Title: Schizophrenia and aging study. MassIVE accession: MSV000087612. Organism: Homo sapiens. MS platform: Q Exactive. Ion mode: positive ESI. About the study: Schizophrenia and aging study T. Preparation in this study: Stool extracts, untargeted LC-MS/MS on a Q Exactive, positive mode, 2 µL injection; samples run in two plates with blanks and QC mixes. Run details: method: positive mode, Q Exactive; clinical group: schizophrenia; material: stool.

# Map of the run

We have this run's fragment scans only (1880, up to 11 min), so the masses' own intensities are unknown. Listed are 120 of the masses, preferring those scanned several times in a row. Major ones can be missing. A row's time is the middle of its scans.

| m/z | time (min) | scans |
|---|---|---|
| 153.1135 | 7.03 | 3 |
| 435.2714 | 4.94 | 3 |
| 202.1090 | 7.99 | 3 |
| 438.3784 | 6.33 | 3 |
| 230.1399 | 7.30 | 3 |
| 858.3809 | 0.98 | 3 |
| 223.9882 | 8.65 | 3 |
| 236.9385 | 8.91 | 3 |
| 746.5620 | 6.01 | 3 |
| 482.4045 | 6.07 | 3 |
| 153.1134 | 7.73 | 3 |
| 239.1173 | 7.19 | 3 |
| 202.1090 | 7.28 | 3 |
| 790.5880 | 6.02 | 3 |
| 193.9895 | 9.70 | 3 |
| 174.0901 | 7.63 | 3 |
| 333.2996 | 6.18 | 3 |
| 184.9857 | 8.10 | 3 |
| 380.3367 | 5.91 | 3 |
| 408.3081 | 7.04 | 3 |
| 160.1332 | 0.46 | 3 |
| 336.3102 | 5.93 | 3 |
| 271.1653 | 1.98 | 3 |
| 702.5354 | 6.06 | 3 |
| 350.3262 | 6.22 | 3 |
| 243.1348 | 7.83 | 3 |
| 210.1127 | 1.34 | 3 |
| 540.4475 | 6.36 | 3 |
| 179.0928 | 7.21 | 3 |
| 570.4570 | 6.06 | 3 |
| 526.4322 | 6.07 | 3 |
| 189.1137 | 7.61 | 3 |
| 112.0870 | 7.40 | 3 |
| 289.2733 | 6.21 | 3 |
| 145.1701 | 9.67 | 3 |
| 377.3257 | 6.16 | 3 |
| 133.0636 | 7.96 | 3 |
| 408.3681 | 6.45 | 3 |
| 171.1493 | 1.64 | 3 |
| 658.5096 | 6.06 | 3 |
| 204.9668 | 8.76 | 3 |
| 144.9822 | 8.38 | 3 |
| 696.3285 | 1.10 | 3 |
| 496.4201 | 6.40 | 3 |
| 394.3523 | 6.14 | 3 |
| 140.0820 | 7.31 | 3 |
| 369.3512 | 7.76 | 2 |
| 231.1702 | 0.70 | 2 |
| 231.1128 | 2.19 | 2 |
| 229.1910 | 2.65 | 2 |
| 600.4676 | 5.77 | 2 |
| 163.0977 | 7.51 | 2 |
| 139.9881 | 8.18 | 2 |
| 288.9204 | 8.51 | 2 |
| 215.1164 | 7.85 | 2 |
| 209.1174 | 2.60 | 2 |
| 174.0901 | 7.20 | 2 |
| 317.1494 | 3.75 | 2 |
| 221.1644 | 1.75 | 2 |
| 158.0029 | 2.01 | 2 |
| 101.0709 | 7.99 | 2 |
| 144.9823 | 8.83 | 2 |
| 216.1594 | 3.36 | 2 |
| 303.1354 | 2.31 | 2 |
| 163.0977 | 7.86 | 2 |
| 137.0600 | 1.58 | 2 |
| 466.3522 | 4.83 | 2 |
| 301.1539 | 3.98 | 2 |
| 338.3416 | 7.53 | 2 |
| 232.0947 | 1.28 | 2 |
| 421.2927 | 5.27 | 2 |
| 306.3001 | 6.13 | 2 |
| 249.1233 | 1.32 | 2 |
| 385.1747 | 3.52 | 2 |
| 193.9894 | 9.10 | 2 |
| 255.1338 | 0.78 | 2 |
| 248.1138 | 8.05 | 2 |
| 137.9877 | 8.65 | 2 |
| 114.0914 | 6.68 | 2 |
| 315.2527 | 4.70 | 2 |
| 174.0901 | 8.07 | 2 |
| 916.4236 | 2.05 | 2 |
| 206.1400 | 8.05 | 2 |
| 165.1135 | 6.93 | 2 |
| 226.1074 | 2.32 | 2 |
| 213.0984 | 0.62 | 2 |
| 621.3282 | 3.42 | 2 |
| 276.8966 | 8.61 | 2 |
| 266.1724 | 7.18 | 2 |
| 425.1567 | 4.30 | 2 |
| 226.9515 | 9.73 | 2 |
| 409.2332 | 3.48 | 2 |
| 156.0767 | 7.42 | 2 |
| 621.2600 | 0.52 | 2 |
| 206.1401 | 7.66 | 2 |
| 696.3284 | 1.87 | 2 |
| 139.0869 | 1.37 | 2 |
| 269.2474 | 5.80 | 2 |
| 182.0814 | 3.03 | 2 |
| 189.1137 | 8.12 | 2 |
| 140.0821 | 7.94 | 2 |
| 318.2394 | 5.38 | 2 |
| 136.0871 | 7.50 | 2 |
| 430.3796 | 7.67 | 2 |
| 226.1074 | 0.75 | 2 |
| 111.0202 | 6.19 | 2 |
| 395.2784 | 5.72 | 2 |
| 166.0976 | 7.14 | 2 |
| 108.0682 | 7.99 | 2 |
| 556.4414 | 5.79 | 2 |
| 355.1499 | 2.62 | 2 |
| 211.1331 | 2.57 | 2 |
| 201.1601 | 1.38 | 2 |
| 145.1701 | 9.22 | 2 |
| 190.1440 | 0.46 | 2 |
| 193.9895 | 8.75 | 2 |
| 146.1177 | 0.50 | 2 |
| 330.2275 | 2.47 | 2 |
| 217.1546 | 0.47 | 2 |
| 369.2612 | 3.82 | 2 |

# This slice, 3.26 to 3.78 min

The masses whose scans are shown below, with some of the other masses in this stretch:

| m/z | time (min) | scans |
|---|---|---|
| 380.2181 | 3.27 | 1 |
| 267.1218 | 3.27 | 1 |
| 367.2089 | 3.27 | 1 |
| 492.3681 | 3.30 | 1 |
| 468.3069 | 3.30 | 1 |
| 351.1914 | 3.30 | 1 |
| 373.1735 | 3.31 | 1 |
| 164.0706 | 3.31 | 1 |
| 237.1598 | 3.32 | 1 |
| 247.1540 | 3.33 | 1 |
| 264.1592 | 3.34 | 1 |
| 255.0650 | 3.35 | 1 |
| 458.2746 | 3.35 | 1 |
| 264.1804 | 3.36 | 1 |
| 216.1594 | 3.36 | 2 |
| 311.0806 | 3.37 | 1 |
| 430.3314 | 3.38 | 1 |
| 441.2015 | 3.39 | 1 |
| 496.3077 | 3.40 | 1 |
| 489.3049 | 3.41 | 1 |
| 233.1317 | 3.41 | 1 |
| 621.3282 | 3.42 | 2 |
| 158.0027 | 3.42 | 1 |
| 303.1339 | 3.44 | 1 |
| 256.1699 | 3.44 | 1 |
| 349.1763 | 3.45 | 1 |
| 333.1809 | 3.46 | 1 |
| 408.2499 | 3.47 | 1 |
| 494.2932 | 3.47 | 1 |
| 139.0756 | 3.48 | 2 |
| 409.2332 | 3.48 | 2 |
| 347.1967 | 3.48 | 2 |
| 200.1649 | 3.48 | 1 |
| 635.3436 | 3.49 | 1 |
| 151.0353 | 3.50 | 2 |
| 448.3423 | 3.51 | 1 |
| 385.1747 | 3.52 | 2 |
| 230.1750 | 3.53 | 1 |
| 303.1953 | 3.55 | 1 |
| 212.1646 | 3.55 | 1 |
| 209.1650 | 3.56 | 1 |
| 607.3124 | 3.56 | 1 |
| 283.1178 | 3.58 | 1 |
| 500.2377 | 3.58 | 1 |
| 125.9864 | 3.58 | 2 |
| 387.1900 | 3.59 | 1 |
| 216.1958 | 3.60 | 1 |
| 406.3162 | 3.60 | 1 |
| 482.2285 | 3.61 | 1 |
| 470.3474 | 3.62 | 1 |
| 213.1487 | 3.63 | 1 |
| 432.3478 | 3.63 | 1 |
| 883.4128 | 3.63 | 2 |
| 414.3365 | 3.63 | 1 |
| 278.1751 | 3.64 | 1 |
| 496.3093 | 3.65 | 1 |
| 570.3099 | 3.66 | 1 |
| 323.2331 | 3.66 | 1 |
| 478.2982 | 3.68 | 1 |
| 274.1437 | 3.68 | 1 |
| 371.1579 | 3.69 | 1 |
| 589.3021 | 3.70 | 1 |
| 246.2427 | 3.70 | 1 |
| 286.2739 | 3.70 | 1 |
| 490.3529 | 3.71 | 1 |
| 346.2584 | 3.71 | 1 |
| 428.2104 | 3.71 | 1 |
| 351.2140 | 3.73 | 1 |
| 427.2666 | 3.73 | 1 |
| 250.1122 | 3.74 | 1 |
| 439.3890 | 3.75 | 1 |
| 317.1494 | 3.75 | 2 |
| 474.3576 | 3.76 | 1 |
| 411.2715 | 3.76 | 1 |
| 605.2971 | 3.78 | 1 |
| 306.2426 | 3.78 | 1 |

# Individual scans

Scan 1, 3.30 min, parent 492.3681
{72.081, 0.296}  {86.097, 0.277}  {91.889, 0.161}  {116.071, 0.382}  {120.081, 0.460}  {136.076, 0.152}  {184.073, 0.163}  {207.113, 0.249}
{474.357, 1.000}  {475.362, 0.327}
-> Composition C29H50NO5+; not identified further.
Fragment ions:
- m/z 474.357 C29H48NO4+ (H2O lost)
- m/z 136.076 C8H10NO+
- m/z 120.081 C8H10N+
- m/z 116.071 C5H10NO2+
- m/z 86.097 C5H12N+
- m/z 72.081 C4H10N+

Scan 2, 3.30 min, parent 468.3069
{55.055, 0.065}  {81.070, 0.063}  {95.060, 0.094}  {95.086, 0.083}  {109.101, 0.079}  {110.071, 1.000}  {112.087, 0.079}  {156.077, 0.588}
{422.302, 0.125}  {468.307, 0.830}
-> Likely formula C24H41N3O6 ([M+H]+, ion C24H42N3O6+).
Possible structures for C24H41N3O6 [M+H]+ (probability):
- CCCCCCCCC1OOC(CCCCCCCC(=O)NC(Cc2cnc[nH]2)C(=O)O)O1 (in silico), p=21%
- not listed, p=79%
Fragment ions:
- m/z 468.307 C24H42N3O6+ (precursor)
- m/z 422.302 C23H40N3O4+ (CH2O2 lost)
- m/z 156.077 C6H10N3O2+
- m/z 112.087 C5H10N3+
- m/z 110.071 C5H8N3+
- m/z 109.101 C8H13+
- m/z 95.086 C7H11+
- m/z 95.060 C5H7N2+
- m/z 81.070 C6H9+
- m/z 55.055 C4H7+

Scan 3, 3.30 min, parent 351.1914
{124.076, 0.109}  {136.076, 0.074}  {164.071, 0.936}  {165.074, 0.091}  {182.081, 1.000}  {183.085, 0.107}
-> Ranked ion formulas (unconfirmed): C18H27N2O5+, score 0.68. If C18H27N2O5+: peaks explained: 182.081 C9H12NO3+, 164.071 C9H10NO2+, 136.076 C8H10NO+, 124.076 C7H10NO+.

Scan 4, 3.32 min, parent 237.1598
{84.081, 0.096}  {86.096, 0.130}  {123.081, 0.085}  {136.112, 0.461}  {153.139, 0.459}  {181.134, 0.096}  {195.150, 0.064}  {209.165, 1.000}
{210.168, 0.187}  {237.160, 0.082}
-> Likely formula C13H20N2O2 ([M+H]+, ion C13H21N2O2+).
Fragment ions:
- m/z 237.160 C13H21N2O2+ (precursor)
- m/z 209.165 C12H21N2O+ (CO lost)
- m/z 195.150 C11H19N2O+ (C2H2O lost)
- m/z 181.134 C10H17N2O+ (C3H4O lost)
- m/z 153.139 C9H17N2+ (C4H4O2 lost)
- m/z 136.112 C9H14N+ (C4H7NO2 lost)
- m/z 123.081 C8H11O+ (C5H10N2O lost)
- m/z 86.096 C5H12N+ (C8H9NO2 lost)
- m/z 84.081 C5H10N+ (C8H11NO2 lost)

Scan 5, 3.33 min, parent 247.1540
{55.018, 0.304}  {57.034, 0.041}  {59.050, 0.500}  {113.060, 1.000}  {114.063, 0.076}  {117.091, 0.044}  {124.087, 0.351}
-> Likely formula C12H22O5 ([M+H]+, ion C12H23O5+).
Fragment ions:
- m/z 117.091 C6H13O2+ (C6H10O3 lost)
- m/z 113.060 C6H9O2+ (C6H14O3 lost)
- m/z 59.050 C3H7O+ (C9H16O4 lost)
- m/z 57.034 C3H5O+ (C9H18O4 lost)
- m/z 55.018 C3H3O+ (C9H20O4 lost)

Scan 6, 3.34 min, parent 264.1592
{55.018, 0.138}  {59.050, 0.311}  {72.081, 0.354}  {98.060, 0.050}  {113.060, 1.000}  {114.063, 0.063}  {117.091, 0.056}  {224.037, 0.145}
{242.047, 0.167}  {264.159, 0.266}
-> Composition C15H22NO3+; not identified further.
Fragment ions:
- m/z 264.159 C15H22NO3+ (precursor)
- m/z 117.091 C6H13O2+ (C9H9NO lost)
- m/z 113.060 C6H9O2+ (C9H13NO lost)
- m/z 98.060 C5H8NO+ (C10H14O2 lost)
- m/z 72.081 C4H10N+ (C11H12O3 lost)
- m/z 59.050 C3H7O+
- m/z 55.018 C3H3O+

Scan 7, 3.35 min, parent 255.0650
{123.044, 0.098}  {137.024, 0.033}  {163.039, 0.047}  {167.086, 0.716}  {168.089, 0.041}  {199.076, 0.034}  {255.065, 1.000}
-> Tentatively Daidzein, O=c1c(-c2ccc(O)cc2)coc2cc(O)ccc12 or a related isomer (C15H10O4, [M+H]+).
Possible structures for C15H10O4 [M+H]+ (probability):
- Daidzein, O=c1c(-c2ccc(O)cc2)coc2cc(O)ccc12, p=38%
- Hispidol, O=C1C(=Cc2ccc(O)cc2)Oc2cc(O)ccc21, p=11%
- O=C1C(=Cc2ccccc2O)Oc2cc(O)ccc21, p=4%
- O=C1C(=Cc2ccccc2O)Oc2ccc(O)cc21, p=3%
- not listed, p=44%
Fragment ions:
- m/z 255.065 C15H11O4+ (precursor)
- m/z 199.076 C13H11O2+ (C2O2 lost)
- m/z 167.086 C13H11+ (C2O4 lost)
- m/z 163.039 C9H7O3+ (C6H4O lost)
- m/z 137.024 C7H5O3+ (C8H6O lost)
- m/z 123.044 C7H7O2+ (C8H4O2 lost)

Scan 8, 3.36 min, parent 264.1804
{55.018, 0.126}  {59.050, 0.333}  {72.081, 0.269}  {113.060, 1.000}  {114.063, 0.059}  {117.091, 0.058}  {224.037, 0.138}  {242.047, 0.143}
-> Appears at about the same time as scan 5, and together they fit one molecule, C12H22O5, as [M+H]+ there and [M+NH4]+ here. The ion is then C12H26NO5+.
Fragment ions:
- m/z 117.091 C6H13O2+ (C6H13NO3 lost)
- m/z 113.060 C6H9O2+
- m/z 59.050 C3H7O+
- m/z 55.018 C3H3O+

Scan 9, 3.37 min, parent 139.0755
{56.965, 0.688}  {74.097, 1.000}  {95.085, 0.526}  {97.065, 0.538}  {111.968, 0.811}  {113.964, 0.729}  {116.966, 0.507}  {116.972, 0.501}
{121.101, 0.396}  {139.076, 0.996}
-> Composition C8H11O2+; not identified further. May be an in-source fragment. Some main peaks are unassigned, so the spectrum may be mixed.

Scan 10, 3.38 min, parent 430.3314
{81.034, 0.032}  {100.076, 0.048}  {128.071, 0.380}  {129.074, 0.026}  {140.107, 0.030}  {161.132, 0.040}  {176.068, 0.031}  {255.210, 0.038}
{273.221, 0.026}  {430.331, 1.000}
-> Likely formula C27H43NO3 ([M+H]+, ion C27H44NO3+).
Fragment ions:
- m/z 430.331 C27H44NO3+ (precursor)
- m/z 273.221 C19H29O+ (C8H15NO2 lost)
- m/z 255.210 C19H27+ (C8H17NO3 lost)
- m/z 161.132 C12H17+
- m/z 140.107 C8H14NO+
- m/z 128.071 C6H10NO2+
- m/z 100.076 C5H10NO+
- m/z 81.034 C5H5O+

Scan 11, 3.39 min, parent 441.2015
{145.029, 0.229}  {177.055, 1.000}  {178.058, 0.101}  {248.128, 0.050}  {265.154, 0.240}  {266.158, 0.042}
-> [M+H]+ of Diferuloyl putrescine (C24H28N2O6); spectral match. COc1cc(C=CC(=O)NCCCCNC(=O)C=Cc2ccc(O)c(OC)c2)ccc1O Isomers are not excluded.
Fragment ions:
- m/z 265.154 C14H21N2O3+ (*NCCCCNC(=O)C=Cc1ccc(O)c(OC)c1)
- m/z 248.128 C14H18NO3+ (*CCCCNC(=O)C=Cc1ccc(O)c(OC)c1)
- m/z 177.055 C10H9O3+ feruloyl acylium
- m/z 145.029 C9H5O2+

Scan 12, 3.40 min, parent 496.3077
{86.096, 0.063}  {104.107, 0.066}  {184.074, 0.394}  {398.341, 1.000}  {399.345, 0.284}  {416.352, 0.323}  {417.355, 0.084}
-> Mass differences fit SO3 to 416.352. By mass alone: 104.107 C5H14NO+, 86.096 C5H12N+. Ranked ion formulas (unconfirmed): C27H46NO5S+, score 0.11.

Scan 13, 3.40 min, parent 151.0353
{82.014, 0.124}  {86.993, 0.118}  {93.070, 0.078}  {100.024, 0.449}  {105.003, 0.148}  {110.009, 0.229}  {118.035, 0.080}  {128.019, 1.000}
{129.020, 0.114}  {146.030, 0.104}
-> Likely magnesium adduct ion: MgC5H7N2O2+.

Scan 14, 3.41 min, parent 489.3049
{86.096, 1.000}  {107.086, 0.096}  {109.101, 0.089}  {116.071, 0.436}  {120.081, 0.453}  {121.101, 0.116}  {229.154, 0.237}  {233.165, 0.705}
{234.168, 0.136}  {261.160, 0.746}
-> Likely formula C26H40N4O5 ([M+H]+, ion C26H41N4O5+).
Possible structures for C26H40N4O5 [M+H]+ (probability):
- CCC(C)C(N)C(=O)NC(Cc1ccccc1)C(=O)NC(C(=O)N1CCCC1C(=O)O)C(C)CC (in silico), p=9%
- CCC(C)C(N)C(=O)NC(Cc1ccccc1)C(=O)NC(CC(C)C)C(=O)N1CCCC1C(=O)O (in silico), p=3%
- CCC(C)C(NC(=O)C(Cc1ccccc1)NC(=O)C(N)CC(C)C)C(=O)N1CCCC1C(=O)O (in silico), p=3%
- not listed, p=85%
Fragment ions:
- m/z 261.160 C15H21N2O2+
- m/z 233.165 C14H21N2O+
- m/z 229.154 C11H21N2O3+
- m/z 121.101 C9H13+
- m/z 120.081 C8H10N+
- m/z 116.071 C5H10NO2+
- m/z 109.101 C8H13+
- m/z 107.086 C8H11+
- m/z 86.096 C5H12N+

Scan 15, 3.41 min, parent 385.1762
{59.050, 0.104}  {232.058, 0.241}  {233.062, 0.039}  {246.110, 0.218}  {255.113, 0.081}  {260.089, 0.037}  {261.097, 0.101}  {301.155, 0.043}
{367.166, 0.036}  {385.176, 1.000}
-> Mass differences fit H2O to 367.166. By mass alone: 59.050 C3H7O+.

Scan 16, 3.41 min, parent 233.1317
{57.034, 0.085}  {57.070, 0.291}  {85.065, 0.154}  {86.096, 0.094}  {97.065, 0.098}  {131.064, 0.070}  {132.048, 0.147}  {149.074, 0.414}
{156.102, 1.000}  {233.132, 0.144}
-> Likely formula C10H20N2O2S ([M+H]+, ion C10H21N2O2S+).
Possible structures for C10H20N2O2S [M+H]+ (probability):
- CCC(C)C(=O)NCCC(=O)NCCS (in silico), p=15%
- not listed, p=85%
Fragment ions:
- m/z 233.132 C10H21N2O2S+ (precursor)
- m/z 156.102 C8H14NO2+ (C2H7NS lost)
- m/z 149.074 C5H13N2OS+ (C5H8O lost)
- m/z 132.048 C5H10NOS+ (C5H11NO lost)
- m/z 131.064 C5H11N2S+ (C5H10O2 lost)
- m/z 97.065 C6H9O+ (C4H12N2OS lost)
- m/z 86.096 C5H12N+ (C5H9NO2S lost)
- m/z 85.065 C5H9O+ (C5H12N2OS lost)
- m/z 57.070 C4H9+ (C6H12N2O2S lost)
- m/z 57.034 C3H5O+ (C7H16N2OS lost)

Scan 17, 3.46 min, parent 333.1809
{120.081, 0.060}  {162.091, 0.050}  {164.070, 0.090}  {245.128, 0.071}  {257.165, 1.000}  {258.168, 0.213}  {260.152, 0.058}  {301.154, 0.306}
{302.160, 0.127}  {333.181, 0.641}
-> Likely formula C18H24N2O4 ([M+H]+, ion C18H25N2O4+).
Fragment ions:
- m/z 333.181 C18H25N2O4+ (precursor)
- m/z 301.154 C17H21N2O3+ (CH4O lost)
- m/z 257.165 C16H21N2O+ (C2H4O3 lost)
- m/z 245.128 C14H17N2O2+ (C4H8O2 lost)
- m/z 164.070 C9H10NO2+ (C9H15NO2 lost)
- m/z 162.091 C10H12NO+ (C8H13NO3 lost)
- m/z 120.081 C8H10N+

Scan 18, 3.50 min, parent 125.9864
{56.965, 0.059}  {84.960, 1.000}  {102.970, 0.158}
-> Likely calcium adduct ion: CaC3H4NO2+.

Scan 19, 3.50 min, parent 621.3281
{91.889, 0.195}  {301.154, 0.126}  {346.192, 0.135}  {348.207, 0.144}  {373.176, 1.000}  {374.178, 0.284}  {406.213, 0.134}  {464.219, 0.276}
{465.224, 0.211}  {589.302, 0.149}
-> Best ion formula, uncertain: C34H45N4O7+.
Fragment ions:
- m/z 589.302 C33H41N4O6+ (CH4O lost)
- m/z 464.219 C26H30N3O5+ (C8H15NO2 lost)
- m/z 406.213 C24H28N3O3+
- m/z 373.176 C20H25N2O5+
- m/z 348.207 C22H26N3O+
- m/z 346.192 C22H24N3O+
- m/z 301.154 C17H21N2O3+

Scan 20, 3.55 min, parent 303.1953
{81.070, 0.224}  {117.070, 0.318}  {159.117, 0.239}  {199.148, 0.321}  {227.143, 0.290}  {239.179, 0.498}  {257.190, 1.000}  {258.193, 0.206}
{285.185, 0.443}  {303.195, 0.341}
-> Composition C19H27O3+; not identified further.
Fragment ions:
- m/z 303.195 C19H27O3+ (precursor)
- m/z 285.185 C19H25O2+ (H2O lost)
- m/z 257.190 C18H25O+ (CH2O2 lost)
- m/z 239.179 C18H23+ (CH2O2 + H2O lost)
- m/z 227.143 C16H19O+ (C3H8O2 lost)
- m/z 199.148 C15H19+ (C4H8O3 lost)
- m/z 159.117 C12H15+ (C7H12O3 lost)
- m/z 117.070 C9H9+ (C10H18O3 lost)
- m/z 81.070 C6H9+

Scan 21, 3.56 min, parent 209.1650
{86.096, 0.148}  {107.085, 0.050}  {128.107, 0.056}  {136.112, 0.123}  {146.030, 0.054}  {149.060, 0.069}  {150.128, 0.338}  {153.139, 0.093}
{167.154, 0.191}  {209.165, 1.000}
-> Likely formula C12H20N2O ([M+H]+, ion C12H21N2O+).
Fragment ions:
- m/z 209.165 C12H21N2O+ (precursor)
- m/z 167.154 C10H19N2+ (C2H2O lost)
- m/z 153.139 C9H17N2+ (C3H4O lost)
- m/z 150.128 C10H16N+ (C2H5NO lost)
- m/z 136.112 C9H14N+ (C3H7NO lost)
- m/z 128.107 C7H14NO+ (C5H7N lost)
- m/z 107.085 C8H11+ (C4H10N2O lost)
- m/z 86.096 C5H12N+ (C7H9NO lost)

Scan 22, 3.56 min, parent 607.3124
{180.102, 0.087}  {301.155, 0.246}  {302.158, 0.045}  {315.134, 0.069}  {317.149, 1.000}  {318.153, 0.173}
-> Composition C33H43N4O7+; not identified further.
Fragment ions:
- m/z 317.149 C17H21N2O4+
- m/z 315.134 C17H19N2O4+
- m/z 301.155 C17H21N2O3+
- m/z 180.102 C10H14NO2+

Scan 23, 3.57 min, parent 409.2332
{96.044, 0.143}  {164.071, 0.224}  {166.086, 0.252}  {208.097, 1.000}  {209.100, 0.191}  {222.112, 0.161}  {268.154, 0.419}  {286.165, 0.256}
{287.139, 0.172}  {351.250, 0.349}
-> Best ion formula, uncertain: C21H33N2O6+.
Fragment ions:
- m/z 286.165 C14H24NO5+ (C7H9NO lost)
- m/z 268.154 C14H22NO4+ (C7H11NO2 lost)
- m/z 222.112 C12H16NO3+ (C9H17NO3 lost)
- m/z 208.097 C11H14NO3+
- m/z 166.086 C9H12NO2+
- m/z 164.071 C9H10NO2+
- m/z 96.044 C5H6NO+

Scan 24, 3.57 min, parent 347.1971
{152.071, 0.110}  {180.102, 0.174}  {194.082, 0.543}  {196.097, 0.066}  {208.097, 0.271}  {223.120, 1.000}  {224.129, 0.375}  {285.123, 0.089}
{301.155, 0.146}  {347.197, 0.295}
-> Mass differences fit C2H6O to 301.155. By mass alone: 152.071 C8H10NO2+. Ranked ion formulas (unconfirmed): C19H27N2O4+, score 0.18.

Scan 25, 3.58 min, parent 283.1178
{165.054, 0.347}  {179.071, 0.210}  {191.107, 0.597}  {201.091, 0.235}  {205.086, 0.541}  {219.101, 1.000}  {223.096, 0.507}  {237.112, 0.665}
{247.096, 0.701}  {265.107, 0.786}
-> Likely formula C14H18O6 ([M+H]+, ion C14H19O6+).
Fragment ions:
- m/z 265.107 C14H17O5+ (H2O lost)
- m/z 247.096 C14H15O4+ (2 H2O lost)
- m/z 237.112 C13H17O4+ (CH2O2 lost)
- m/z 223.096 C12H15O4+ (C2H4O2 lost)
- m/z 219.101 C13H15O3+ (CH2O2 + H2O lost)
- m/z 205.086 C12H13O3+ (C2H6O3 lost)
- m/z 201.091 C13H13O2+
- m/z 191.107 C12H15O2+ (C2H4O4 lost)
- m/z 179.071 C10H11O3+ (C4H8O3 lost)
- m/z 165.054 C9H9O3+ (C5H10O3 lost)

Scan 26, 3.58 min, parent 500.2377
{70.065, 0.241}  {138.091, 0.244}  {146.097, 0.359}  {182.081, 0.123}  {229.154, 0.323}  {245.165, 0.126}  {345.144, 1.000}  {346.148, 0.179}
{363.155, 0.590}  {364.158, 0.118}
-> Best ion formula, uncertain: C26H34N3O7+.
Fragment ions:
- m/z 363.155 C18H23N2O6+ (C8H11NO lost)
- m/z 345.144 C18H21N2O5+ (C8H13NO2 lost)
- m/z 245.165 C15H21N2O+
- m/z 229.154 C11H21N2O3+
- m/z 182.081 C9H12NO3+
- m/z 146.097 C10H12N+
- m/z 138.091 C8H12NO+
- m/z 70.065 C4H8N+

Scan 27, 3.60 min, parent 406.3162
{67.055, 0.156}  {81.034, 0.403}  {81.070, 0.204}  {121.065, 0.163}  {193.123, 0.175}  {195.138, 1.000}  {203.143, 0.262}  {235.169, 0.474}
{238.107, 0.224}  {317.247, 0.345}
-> Likely formula C21H40O6 ([M+NH4]+, ion C21H44NO6+).
Fragment ions:
- m/z 317.247 C21H33O2+
- m/z 203.143 C14H19O+
- m/z 195.138 C12H19O2+
- m/z 193.123 C12H17O2+
- m/z 121.065 C8H9O+
- m/z 81.070 C6H9+
- m/z 81.034 C5H5O+
- m/z 67.055 C5H7+

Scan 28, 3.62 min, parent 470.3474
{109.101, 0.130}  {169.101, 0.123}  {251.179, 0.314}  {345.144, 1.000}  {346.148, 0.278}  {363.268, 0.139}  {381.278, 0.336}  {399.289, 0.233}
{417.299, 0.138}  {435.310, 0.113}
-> Likely formula C26H44O6 ([M+NH4]+, ion C26H48NO6+). Some main peaks are unassigned, so the spectrum may be mixed.

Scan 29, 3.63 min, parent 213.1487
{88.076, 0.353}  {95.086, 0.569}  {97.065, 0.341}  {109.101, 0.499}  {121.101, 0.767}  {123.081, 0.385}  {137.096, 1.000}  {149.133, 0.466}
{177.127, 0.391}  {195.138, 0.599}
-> Likely formula C12H20O3 ([M+H]+, ion C12H21O3+).
Fragment ions:
- m/z 195.138 C12H19O2+ (H2O lost)
- m/z 177.127 C12H17O+ (2 H2O lost)
- m/z 149.133 C11H17+ (CH2O2 + H2O lost)
- m/z 137.096 C9H13O+ (C3H8O2 lost)
- m/z 123.081 C8H11O+ (C4H10O2 lost)
- m/z 121.101 C9H13+ (C3H8O3 lost)
- m/z 109.101 C8H13+ (C4H8O3 lost)
- m/z 97.065 C6H9O+ (C6H12O2 lost)
- m/z 95.086 C7H11+ (C5H10O3 lost)

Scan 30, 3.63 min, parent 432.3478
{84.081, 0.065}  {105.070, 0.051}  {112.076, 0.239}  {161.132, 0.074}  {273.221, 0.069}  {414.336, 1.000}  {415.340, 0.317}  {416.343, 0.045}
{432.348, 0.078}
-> Tentatively CC1CNC2C(C)C3C(CC4C5CCC6CC(O)CCC6(C)C5CCC43C)OC2(O)C1 or a related isomer (C27H45NO3, [M+H]+).
Possible structures for C27H45NO3 [M+H]+ (probability):
- CC1CNC2C(C)C3C(CC4C5CCC6CC(O)CCC6(C)C5CCC43C)OC2(O)C1, p=35%
- CC1CNC2(CC1O)OC1CC3C4CCC5CC(O)CCC5(C)C4CCC3(C)C1C2C, p=6%
- Peimine, CC1CCC2N(C1)CC1C3CC4C(CC(O)C5CC(O)CCC54C)C3CCC1C2(C)O, p=3%
- not listed, p=56%
Fragment ions:
- m/z 432.348 C27H46NO3+ (precursor)
- m/z 414.336 C27H44NO2+ (H2O lost)
- m/z 273.221 C19H29O+ (C8H17NO2 lost)
- m/z 161.132 C12H17+
- m/z 112.076 C6H10NO+
- m/z 105.070 C8H9+
- m/z 84.081 C5H10N+

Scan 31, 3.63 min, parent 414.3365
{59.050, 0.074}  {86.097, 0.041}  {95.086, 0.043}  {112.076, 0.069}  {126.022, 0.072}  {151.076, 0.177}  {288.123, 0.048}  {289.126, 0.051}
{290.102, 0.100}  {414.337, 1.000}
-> Best ion formula, uncertain: C27H44NO2+.
Fragment ions:
- m/z 414.337 C27H44NO2+ (precursor)
- m/z 151.076 C9H11O2+
- m/z 112.076 C6H10NO+
- m/z 95.086 C7H11+
- m/z 86.097 C5H12N+
- m/z 59.050 C3H7O+

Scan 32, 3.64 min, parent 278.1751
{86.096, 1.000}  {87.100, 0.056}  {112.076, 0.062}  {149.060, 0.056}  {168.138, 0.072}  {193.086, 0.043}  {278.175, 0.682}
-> Composition C16H24NO3+; not identified further.
Fragment ions:
- m/z 278.175 C16H24NO3+ (precursor)
- m/z 193.086 C11H13O3+ (C5H11N lost)
- m/z 168.138 C10H18NO+ (C6H6O2 lost)
- m/z 149.060 C9H9O2+ (C7H15NO lost)
- m/z 112.076 C6H10NO+ (C10H14O2 lost)
- m/z 86.096 C5H12N+ (C11H12O3 lost)

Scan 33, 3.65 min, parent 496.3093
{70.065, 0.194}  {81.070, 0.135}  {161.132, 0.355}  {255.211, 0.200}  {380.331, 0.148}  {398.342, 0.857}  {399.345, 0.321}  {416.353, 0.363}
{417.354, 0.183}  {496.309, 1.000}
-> Composition C27H46NO5S+; not identified further.
Possible structures for C27H45NO5S [M+H]+ (probability):
- CC(C)CCCC(C)C1CCC2C3CC(=NO)C4=CC(OS(=O)(=O)O)CCC4(C)C3CCC12C, p=14%
- CC1CCC2(NC1)OC1CC3C4CCC5CC(OS(=O)(=O)O)CCC5(C)C4CCC3(C)C1C2C (in silico), p=3%
- not listed, p=83%
Fragment ions:
- m/z 496.309 C27H46NO5S+ (precursor)
- m/z 416.353 C27H46NO2+ (SO3 lost)
- m/z 398.342 C27H44NO+ (H2O4S lost)
- m/z 255.211 C19H27+
- m/z 161.132 C12H17+
- m/z 81.070 C6H9+
- m/z 70.065 C4H8N+

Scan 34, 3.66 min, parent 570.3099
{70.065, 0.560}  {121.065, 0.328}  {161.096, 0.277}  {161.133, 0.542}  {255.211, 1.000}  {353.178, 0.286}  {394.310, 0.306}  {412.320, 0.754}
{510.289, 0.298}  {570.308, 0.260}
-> Likely formula C29H47NO8S ([M+H]+, ion C29H48NO8S+). Likely class: Steroids and steroid derivatives.
Fragment ions:
- m/z 570.308 C29H48NO8S+ (precursor)
- m/z 510.289 C27H44NO6S+ (C2H4O2 lost)
- m/z 412.320 C27H42NO2+ (C2H6O6S lost)
- m/z 394.310 C27H40NO+
- m/z 353.178 C19H29O4S+
- m/z 255.211 C19H27+
- m/z 161.133 C12H17+
- m/z 161.096 C11H13O+
- m/z 121.065 C8H9O+
- m/z 70.065 C4H8N+

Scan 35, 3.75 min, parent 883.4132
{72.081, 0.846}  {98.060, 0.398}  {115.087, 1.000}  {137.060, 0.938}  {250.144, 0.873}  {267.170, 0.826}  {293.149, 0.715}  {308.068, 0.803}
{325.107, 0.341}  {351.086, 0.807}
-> Best ion formula, uncertain: C48H59N4O12+.
Fragment ions:
- m/z 351.086 C20H15O6+
- m/z 325.107 C19H17O5+
- m/z 293.149 C15H21N2O4+
- m/z 267.170 C14H23N2O3+
- m/z 250.144 C14H20NO3+
- m/z 137.060 C8H9O2+
- m/z 115.087 C5H11N2O+
- m/z 98.060 C5H8NO+
- m/z 72.081 C4H10N+

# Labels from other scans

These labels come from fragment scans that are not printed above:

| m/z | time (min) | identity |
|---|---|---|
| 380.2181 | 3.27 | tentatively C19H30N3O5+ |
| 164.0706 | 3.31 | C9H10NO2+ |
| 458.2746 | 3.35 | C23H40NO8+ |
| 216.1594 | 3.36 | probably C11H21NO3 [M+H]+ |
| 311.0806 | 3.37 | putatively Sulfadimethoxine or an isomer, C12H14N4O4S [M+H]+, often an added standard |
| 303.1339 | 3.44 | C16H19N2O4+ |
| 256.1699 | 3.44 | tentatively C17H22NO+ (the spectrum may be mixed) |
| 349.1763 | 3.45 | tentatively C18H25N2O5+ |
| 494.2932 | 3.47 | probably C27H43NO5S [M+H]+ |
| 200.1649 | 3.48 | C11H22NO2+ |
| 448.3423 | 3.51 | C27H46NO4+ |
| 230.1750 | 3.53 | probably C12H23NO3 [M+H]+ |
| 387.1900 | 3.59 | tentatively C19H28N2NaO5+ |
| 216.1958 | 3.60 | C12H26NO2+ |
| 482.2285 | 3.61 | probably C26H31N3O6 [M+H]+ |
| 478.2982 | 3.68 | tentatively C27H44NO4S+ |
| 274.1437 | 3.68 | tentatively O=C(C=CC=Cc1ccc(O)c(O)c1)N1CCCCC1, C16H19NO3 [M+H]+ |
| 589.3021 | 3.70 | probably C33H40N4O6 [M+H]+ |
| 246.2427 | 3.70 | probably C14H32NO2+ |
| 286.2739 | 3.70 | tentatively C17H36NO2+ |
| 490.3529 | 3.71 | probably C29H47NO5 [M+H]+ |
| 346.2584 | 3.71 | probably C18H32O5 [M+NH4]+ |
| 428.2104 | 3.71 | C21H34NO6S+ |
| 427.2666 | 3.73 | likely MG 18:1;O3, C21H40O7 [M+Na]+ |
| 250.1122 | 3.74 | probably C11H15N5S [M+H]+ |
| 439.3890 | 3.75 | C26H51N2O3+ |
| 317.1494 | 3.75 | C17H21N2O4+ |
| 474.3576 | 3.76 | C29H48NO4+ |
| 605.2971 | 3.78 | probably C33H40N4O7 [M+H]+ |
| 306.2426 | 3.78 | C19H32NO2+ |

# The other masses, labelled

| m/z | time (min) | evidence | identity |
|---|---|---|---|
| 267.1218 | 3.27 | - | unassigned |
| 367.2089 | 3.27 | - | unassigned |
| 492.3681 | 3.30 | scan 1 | C29H50NO5+ |
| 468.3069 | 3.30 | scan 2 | probably C24H41N3O6 [M+H]+ |
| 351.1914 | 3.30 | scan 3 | unassigned |
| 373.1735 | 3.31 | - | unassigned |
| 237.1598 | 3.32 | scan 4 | probably C13H20N2O2 [M+H]+ |
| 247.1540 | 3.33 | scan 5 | probably C12H22O5 [M+H]+ |
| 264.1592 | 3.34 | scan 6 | C15H22NO3+ |
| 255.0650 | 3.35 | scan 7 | tentatively Daidzein or an isomer, C15H10O4 [M+H]+ |
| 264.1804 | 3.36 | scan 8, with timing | probably [M+NH4]+ of the molecule that gives 247.1540 (C12H22O5) |
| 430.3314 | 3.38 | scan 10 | probably C27H43NO3 [M+H]+ |
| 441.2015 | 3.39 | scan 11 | putatively Diferuloyl putrescine, C24H28N2O6 [M+H]+ |
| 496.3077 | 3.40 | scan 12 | unassigned |
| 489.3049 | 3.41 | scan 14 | probably C26H40N4O5 [M+H]+ |
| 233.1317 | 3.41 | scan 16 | probably C10H20N2O2S [M+H]+ |
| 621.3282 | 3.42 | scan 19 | tentatively C34H45N4O7+ |
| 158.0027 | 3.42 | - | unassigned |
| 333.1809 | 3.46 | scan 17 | probably C18H24N2O4 [M+H]+ |
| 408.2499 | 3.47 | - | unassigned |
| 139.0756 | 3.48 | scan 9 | probably C8H11O2+ (the spectrum may be mixed) |
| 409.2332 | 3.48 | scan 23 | tentatively C21H33N2O6+ |
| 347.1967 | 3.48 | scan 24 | unassigned |
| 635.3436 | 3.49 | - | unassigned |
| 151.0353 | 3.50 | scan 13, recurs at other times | probably a magnesium adduct ion (perhaps background, or a peak's tail) |
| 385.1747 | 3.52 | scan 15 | unassigned |
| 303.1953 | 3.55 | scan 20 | C19H27O3+ |
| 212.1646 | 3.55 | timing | probably [M+H-H2O]+ of the molecule that gives 230.1750 (C12H23NO3) |
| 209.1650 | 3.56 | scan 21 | probably C12H20N2O [M+H]+ |
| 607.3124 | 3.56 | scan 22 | C33H43N4O7+ |
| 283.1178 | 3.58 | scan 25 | probably C14H18O6 [M+H]+ |
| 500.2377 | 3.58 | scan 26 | tentatively C26H34N3O7+ |
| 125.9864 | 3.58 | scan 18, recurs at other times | probably a calcium adduct ion (perhaps background, or a peak's tail) |
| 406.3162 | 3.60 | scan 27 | probably C21H40O6 [M+NH4]+ |
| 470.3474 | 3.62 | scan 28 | probably C26H44O6 [M+NH4]+ (the spectrum may be mixed) |
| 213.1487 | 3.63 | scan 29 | probably C12H20O3 [M+H]+ |
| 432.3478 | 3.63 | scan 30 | tentatively CC1CNC2C(C)C3C(CC4C5CCC6CC(O)CCC6(C)C5CCC43C)OC2(O)C1 or an isomer, C27H45NO3 [M+H]+ |
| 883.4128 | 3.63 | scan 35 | tentatively C48H59N4O12+ |
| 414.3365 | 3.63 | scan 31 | tentatively C27H44NO2+ |
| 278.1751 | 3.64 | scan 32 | C16H24NO3+ |
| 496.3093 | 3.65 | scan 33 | C27H46NO5S+ |
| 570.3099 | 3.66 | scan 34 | probably C29H47NO8S [M+H]+ |
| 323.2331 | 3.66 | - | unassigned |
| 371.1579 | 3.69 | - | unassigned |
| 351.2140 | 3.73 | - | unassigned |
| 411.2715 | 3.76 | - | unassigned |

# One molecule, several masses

- At 3.33 min, 2 masses probably come from one molecule, C12H22O5: 247.1540 [M+H]+ and 264.1804 [M+NH4]+.
- At 3.53 min, 2 masses probably come from one molecule, C12H23NO3: 230.1750 [M+H]+ and 212.1646 [M+H-H2O]+.